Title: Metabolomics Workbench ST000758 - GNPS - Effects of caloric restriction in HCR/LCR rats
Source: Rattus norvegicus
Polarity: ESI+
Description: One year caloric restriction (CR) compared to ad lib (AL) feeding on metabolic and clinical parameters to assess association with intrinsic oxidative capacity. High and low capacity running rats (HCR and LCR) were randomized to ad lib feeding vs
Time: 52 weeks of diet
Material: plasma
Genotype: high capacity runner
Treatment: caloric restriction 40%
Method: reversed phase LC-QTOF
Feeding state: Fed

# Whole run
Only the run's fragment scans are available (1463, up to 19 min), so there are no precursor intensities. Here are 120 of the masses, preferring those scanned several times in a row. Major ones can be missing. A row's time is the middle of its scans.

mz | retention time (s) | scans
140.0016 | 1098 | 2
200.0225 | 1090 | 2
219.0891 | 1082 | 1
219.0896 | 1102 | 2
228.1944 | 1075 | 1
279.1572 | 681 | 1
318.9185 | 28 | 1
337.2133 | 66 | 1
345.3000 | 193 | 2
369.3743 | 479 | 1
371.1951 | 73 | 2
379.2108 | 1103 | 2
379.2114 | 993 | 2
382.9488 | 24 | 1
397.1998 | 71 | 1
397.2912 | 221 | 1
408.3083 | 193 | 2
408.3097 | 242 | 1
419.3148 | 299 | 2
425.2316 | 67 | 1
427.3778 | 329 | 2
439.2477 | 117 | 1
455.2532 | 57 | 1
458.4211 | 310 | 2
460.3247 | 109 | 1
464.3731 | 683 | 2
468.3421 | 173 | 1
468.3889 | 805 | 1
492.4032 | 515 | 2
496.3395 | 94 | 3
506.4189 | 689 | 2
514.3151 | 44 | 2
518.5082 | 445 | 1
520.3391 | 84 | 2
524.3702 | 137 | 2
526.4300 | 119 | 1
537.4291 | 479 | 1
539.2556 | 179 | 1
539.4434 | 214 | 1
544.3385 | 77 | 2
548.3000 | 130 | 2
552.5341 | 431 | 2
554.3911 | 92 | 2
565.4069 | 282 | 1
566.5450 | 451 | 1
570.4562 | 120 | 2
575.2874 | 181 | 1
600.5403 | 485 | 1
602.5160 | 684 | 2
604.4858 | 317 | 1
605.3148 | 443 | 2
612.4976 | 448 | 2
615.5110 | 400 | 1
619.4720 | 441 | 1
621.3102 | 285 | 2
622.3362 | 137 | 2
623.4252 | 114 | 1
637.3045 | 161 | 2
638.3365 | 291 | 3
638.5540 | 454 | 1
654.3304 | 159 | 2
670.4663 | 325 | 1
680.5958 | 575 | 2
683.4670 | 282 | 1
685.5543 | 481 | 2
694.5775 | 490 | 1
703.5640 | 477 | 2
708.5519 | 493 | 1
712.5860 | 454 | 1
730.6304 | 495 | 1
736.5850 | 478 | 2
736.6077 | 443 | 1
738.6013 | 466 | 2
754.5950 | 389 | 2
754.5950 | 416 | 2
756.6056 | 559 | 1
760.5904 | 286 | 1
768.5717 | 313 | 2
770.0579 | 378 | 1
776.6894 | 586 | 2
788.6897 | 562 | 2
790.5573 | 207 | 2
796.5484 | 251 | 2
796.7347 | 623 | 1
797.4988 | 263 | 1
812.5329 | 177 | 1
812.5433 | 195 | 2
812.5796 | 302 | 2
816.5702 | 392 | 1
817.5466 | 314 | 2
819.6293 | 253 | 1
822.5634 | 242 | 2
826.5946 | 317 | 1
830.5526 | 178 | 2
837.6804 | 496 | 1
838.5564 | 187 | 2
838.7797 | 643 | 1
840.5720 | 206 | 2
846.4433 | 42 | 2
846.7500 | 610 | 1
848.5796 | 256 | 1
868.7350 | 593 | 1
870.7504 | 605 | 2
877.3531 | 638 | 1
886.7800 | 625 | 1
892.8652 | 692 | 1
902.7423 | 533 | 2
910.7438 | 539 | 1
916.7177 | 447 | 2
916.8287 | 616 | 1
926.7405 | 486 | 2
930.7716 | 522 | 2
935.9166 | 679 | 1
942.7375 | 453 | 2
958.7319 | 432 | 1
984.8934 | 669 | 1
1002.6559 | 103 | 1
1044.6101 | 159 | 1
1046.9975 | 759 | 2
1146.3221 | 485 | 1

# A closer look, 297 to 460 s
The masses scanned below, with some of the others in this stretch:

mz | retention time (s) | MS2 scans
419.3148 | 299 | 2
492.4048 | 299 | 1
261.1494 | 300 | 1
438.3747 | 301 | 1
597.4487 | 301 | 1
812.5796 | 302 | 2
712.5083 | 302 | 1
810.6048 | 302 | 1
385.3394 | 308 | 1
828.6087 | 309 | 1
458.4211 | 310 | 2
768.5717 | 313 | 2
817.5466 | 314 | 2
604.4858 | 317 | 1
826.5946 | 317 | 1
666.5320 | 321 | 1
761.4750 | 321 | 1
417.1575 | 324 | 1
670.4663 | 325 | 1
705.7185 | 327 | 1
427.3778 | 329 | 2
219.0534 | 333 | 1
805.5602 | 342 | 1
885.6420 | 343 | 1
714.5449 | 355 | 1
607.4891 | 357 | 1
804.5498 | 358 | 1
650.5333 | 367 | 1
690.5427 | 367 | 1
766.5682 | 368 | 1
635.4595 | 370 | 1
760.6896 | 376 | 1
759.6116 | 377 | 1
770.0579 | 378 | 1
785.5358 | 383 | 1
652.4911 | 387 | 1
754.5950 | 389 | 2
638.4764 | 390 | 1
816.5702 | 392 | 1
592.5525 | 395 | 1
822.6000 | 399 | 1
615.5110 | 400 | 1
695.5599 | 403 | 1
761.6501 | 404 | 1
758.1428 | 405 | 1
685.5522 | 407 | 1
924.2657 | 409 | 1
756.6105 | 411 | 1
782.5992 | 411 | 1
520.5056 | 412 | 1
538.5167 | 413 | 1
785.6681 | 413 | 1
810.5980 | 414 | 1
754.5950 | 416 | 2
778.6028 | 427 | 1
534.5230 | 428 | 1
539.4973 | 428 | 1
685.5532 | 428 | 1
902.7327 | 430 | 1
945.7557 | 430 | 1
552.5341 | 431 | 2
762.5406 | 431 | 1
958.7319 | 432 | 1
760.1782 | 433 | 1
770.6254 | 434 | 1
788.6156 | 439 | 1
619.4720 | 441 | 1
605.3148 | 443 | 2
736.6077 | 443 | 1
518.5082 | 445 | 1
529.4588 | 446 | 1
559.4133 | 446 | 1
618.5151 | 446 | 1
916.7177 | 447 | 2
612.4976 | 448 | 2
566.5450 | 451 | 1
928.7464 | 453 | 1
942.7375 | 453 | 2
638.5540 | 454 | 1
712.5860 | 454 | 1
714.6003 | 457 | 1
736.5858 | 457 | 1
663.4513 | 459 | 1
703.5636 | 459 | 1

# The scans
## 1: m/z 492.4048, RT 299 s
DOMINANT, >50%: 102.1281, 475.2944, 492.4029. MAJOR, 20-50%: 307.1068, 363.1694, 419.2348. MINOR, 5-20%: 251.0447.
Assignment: Tentative composition C30H54NO4+. This spectrum alone may not be enough to confirm it.

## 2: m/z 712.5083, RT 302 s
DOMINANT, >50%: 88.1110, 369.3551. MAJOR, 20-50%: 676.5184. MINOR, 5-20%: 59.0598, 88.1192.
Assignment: Small ions: 88.1110 C5H14N+, 59.0598 C2H7N2+.

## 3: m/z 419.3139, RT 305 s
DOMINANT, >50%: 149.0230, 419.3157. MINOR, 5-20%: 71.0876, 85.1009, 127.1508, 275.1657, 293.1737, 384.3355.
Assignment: [M+H]+ of C26H42O4; a weak lead is Diisononyl phthalate, CC(C)CCCCCCOC(=O)c1ccccc1C(=O)OCCCCCCC(C)C or something close to it. Likely class: Benzene and substituted derivatives.

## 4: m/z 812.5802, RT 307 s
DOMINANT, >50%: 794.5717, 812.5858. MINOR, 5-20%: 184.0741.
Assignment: Precursor loses H2O to 794.5717. Ion C45H83NO9P+, likely [M+H]+ of C45H82NO9P; structure open. Likely class: Glycerophospholipids. A better scan would help confirm this.

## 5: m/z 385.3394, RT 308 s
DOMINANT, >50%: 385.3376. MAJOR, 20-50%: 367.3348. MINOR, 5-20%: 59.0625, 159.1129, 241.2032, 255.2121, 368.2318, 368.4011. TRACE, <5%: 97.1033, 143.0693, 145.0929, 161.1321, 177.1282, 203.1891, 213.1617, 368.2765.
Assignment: Formula candidates: C22H45N2O3+ 0.29.

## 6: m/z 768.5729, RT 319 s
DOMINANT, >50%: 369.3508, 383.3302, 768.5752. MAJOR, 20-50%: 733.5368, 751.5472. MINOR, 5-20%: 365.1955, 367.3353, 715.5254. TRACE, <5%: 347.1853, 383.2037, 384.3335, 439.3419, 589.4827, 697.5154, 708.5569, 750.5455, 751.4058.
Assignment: Precursor loses NH3 to 751.5472, H2O + NH3 to 733.5368.

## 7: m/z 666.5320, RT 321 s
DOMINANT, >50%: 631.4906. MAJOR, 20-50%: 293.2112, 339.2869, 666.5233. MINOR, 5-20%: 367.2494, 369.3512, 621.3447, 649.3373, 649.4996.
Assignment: Tentative composition C39H72NO7+.

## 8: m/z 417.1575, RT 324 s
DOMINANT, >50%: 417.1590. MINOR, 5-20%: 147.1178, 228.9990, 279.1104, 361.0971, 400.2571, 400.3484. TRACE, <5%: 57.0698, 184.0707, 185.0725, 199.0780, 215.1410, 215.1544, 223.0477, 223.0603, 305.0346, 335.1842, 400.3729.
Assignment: Precursor loses C4H8 to 361.0971. Small ions: 147.1178 C11H15+, 57.0698 C4H9+. Formula candidates: C20H25N4O4S+ 0.16.

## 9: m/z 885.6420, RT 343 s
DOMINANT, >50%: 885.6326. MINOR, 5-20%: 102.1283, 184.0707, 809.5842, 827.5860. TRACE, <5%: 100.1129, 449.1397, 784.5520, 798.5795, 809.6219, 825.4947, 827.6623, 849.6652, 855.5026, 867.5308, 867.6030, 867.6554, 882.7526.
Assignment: Precursor loses HCl to 849.6652. Small ions: 102.1283 C6H16N+, 100.1129 C6H14N+.

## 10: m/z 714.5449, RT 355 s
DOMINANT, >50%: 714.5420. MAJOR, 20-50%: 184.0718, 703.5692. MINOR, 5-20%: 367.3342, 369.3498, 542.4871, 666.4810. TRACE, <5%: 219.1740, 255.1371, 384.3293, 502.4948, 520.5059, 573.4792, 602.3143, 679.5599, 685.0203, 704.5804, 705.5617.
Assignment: Lipid: PC O-32:3 (C40H76NO7P, [M+H]+).

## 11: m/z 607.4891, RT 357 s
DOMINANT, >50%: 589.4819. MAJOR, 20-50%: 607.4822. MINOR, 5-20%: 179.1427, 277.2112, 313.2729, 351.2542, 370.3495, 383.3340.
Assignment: Ion C37H67O6+, likely [M+H]+ of C37H66O6; structure open. Likely class: Glycerolipids.

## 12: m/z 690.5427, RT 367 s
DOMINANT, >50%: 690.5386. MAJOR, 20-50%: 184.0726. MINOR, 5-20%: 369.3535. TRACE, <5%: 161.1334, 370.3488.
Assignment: [M+H]+ of PC O-30:1, C38H76NO7P (rule-based lipid annotation). Only the total of carbons and double bonds is known.

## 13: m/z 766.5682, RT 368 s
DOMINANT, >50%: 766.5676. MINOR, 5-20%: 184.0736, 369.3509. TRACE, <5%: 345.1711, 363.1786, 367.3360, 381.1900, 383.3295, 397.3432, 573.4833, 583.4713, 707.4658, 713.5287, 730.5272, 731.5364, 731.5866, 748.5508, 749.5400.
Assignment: ether phosphatidylcholine; PC O-36:5; C44H80NO7P; [M+H]+. Sum composition; the individual chains are not resolved.

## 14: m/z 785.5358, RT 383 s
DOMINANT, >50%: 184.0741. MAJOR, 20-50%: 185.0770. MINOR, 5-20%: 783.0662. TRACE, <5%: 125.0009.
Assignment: Tentative composition C42H78N2O9P+.

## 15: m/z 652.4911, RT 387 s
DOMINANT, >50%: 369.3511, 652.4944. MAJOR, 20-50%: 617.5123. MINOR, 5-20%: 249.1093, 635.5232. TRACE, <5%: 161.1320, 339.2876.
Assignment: Ion C41H66NO5+, likely [M+NH4]+ of C41H62O5; structure open. Likely class: Steroids and steroid derivatives.

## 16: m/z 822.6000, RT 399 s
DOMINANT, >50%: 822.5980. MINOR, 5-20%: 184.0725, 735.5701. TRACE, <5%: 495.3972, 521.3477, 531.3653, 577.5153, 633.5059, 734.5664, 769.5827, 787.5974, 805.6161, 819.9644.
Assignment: The ion is C47H85NO8P+. Likely class: Glycerophospholipids.

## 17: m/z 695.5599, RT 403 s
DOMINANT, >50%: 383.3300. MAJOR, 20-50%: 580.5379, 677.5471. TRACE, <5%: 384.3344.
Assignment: Formula candidates: C40H75N2O7+ 0.09.

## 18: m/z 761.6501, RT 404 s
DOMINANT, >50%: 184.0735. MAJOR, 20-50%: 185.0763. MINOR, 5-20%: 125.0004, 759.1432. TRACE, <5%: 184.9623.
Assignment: Fragments are those of a sphingomyelin. Mass fits SM 38:0;O2, C43H89N2O6P, as [M+H]+.

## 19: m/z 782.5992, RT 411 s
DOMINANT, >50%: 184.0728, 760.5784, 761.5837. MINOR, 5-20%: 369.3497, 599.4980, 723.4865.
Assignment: Tentative composition C45H85NO7P+.

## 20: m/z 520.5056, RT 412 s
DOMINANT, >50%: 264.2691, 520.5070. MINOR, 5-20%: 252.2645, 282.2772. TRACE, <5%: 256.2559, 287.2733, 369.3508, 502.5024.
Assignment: The ion is C34H66NO2+. Likely class: Sphingolipids.

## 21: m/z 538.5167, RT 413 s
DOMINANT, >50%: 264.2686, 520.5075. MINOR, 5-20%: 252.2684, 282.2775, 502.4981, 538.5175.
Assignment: [M+H]+ of Cer 18:1;O2/16:0, C34H67NO3 (rule-based lipid annotation).

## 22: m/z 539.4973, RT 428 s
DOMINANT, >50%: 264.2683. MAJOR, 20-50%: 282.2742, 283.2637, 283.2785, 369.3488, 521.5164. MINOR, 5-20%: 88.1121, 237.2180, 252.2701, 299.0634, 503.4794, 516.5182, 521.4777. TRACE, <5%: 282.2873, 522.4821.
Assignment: Precursor loses 2 H2O to 503.4794. Small ions: 88.1121 C5H14N+.

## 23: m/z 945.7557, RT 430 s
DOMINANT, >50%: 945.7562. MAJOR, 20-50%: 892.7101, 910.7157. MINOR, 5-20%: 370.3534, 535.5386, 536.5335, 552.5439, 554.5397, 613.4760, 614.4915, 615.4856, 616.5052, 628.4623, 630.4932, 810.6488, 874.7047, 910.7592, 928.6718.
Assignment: Tentative composition C57H102NO9+. The selected precursor is its M+1 isotope peak.

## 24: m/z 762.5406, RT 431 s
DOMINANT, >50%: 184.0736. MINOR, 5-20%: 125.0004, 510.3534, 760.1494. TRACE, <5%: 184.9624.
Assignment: [M+H]+ of PC O-36:7, C44H76NO7P (rule-based lipid annotation). Only the total of carbons and double bonds is known.

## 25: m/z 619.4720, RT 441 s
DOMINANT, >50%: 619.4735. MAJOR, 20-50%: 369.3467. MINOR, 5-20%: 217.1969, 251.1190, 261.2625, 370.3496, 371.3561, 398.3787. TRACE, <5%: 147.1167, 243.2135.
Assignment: Tentative composition C41H63O4+. This ion alone may not settle the call.

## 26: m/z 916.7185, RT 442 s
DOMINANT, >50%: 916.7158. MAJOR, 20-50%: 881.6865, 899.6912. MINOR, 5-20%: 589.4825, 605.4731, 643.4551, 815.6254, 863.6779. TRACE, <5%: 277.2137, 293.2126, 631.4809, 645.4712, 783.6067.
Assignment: Precursor loses NH3 to 899.6912, H2O + NH3 to 881.6865. Tentative composition C55H98NO9+.

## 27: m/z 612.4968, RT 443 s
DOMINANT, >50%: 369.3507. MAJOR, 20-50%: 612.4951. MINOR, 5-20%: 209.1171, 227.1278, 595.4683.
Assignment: Tentative composition C39H66NO4+. Likely class: Steroids and steroid derivatives.

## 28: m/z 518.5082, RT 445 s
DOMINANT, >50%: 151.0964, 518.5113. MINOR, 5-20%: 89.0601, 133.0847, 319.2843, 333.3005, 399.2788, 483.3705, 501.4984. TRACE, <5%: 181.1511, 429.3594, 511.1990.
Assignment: Tentative composition C31H68NO4+.
Chance of each structure for C31H64O4 [M+NH4]+: 2-[2-(2-pentacosoxyethoxy)ethoxy]ethanol, CCCCCCCCCCCCCCCCCCCCCCCCCOCCOCCOCCO 0.39; 1-[2-[2-(2-dodecoxyethoxy)ethoxy]ethoxy]tridecane, CCCCCCCCCCCCCOCCOCCOCCOCCCCCCCCCCCC 0.19; not listed 0.42

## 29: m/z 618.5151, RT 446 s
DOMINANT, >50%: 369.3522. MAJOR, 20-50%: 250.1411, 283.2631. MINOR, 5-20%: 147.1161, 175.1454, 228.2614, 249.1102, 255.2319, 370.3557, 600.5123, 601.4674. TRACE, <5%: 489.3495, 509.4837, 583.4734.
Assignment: Tentative composition C39H69O5+. The selected precursor is its M+1 isotope peak.

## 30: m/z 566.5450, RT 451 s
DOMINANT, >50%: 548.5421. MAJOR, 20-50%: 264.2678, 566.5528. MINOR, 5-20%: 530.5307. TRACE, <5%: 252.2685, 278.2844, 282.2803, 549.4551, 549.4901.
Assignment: C36H71NO3, seen as [M+H]+: Cer 18:1;O2/18:0. Compound class: ceramide.

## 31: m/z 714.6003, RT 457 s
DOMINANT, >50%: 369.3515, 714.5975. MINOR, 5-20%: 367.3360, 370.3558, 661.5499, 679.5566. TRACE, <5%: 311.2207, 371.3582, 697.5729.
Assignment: Tentatively the lipid CE 18:2;O3 (C45H76O5, [M+NH4]+).

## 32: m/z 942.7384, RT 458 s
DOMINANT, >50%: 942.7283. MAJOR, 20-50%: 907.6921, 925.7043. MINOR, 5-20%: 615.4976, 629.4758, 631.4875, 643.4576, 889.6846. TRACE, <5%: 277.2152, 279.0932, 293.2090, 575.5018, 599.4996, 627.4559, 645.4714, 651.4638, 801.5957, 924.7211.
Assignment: Tentative composition C55H101NNaO9+. This ion alone may not settle the call.

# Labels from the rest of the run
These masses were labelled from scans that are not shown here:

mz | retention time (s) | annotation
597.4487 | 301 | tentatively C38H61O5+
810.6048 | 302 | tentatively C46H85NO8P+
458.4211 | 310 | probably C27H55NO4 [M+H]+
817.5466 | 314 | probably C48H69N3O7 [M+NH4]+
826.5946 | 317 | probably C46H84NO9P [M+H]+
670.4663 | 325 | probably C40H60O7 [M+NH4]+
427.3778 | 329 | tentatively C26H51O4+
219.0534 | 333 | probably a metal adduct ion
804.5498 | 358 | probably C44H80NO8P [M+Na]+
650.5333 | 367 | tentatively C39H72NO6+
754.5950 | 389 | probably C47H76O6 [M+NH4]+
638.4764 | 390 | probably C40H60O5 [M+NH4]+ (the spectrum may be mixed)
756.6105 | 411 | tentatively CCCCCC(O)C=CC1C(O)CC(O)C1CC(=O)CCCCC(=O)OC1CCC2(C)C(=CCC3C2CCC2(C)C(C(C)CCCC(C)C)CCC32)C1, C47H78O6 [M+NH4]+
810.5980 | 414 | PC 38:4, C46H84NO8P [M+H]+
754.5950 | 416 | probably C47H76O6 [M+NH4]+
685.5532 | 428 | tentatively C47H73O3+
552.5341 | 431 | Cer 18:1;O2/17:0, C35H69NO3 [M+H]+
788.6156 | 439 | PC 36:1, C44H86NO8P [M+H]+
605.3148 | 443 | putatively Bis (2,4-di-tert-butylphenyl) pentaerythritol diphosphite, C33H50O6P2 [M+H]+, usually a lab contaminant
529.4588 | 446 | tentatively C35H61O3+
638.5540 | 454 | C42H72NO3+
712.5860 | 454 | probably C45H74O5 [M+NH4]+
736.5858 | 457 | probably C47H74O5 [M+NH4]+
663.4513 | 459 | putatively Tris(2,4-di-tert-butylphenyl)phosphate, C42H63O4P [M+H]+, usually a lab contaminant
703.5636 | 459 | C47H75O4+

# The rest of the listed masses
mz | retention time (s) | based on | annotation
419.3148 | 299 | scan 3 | tentatively Diisononyl phthalate or an isomer, C26H42O4 [M+H]+, usually a lab contaminant
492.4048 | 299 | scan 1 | tentatively C30H54NO4+
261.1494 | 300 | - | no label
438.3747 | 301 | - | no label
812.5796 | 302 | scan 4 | probably C45H82NO9P [M+H]+
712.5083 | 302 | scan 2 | no label
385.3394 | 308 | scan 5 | no label
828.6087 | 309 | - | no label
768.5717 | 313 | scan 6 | no label
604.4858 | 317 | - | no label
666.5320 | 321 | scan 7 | tentatively C39H72NO7+
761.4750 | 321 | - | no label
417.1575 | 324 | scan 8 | no label
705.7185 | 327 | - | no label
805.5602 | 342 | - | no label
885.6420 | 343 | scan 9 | no label
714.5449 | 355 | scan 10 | PC O-32:3, C40H76NO7P [M+H]+
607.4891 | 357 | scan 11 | probably C37H66O6 [M+H]+
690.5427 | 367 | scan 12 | PC O-30:1, C38H76NO7P [M+H]+
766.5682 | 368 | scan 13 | PC O-36:5, C44H80NO7P [M+H]+
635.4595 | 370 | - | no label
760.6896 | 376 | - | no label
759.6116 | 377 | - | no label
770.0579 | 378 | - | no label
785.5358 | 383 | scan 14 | tentatively C42H78N2O9P+
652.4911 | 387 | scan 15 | probably C41H62O5 [M+NH4]+
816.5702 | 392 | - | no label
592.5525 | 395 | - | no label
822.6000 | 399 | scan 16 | C47H85NO8P+
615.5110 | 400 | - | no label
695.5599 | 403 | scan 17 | no label
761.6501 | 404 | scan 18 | SM 38:0;O2, C43H89N2O6P [M+H]+
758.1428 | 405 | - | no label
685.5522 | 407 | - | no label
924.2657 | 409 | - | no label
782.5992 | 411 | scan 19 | tentatively C45H85NO7P+
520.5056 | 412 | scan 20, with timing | probably [M+H-H2O]+ of the molecule that gives 538.5167 (Cer 18:1;O2/16:0)
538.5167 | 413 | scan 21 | Cer 18:1;O2/16:0, C34H67NO3 [M+H]+
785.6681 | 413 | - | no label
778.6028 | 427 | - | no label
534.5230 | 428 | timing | probably [M+H-H2O]+ of the molecule that gives 552.5341 (Cer 18:1;O2/17:0)
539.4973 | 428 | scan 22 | no label
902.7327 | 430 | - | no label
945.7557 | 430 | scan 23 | perhaps an isotope peak of C57H102NO9+
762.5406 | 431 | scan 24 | PC O-36:7, C44H76NO7P [M+H]+
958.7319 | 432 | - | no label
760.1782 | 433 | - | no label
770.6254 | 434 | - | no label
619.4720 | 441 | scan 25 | tentatively C41H63O4+
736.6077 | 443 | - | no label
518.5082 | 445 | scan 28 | tentatively C31H68NO4+
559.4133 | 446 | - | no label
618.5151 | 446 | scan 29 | perhaps an isotope peak of C39H69O5+
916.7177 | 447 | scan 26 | tentatively C55H98NO9+
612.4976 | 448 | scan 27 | tentatively C39H66NO4+
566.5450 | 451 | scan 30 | putatively Cer 18:1;O2/18:0, C36H71NO3 [M+H]+
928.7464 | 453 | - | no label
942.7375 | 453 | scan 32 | tentatively C55H101NNaO9+
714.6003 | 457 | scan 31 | tentatively CE 18:2;O3, C45H76O5 [M+NH4]+

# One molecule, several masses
- At 413 s, 2 masses probably come from one molecule, Cer 18:1;O2/16:0 (C34H67NO3): 538.5167 [M+H]+ and 520.5056 [M+H-H2O]+.
- At 431 s, 2 masses probably come from one molecule, Cer 18:1;O2/17:0 (C35H69NO3): 552.5341 [M+H]+ and 534.5230 [M+H-H2O]+.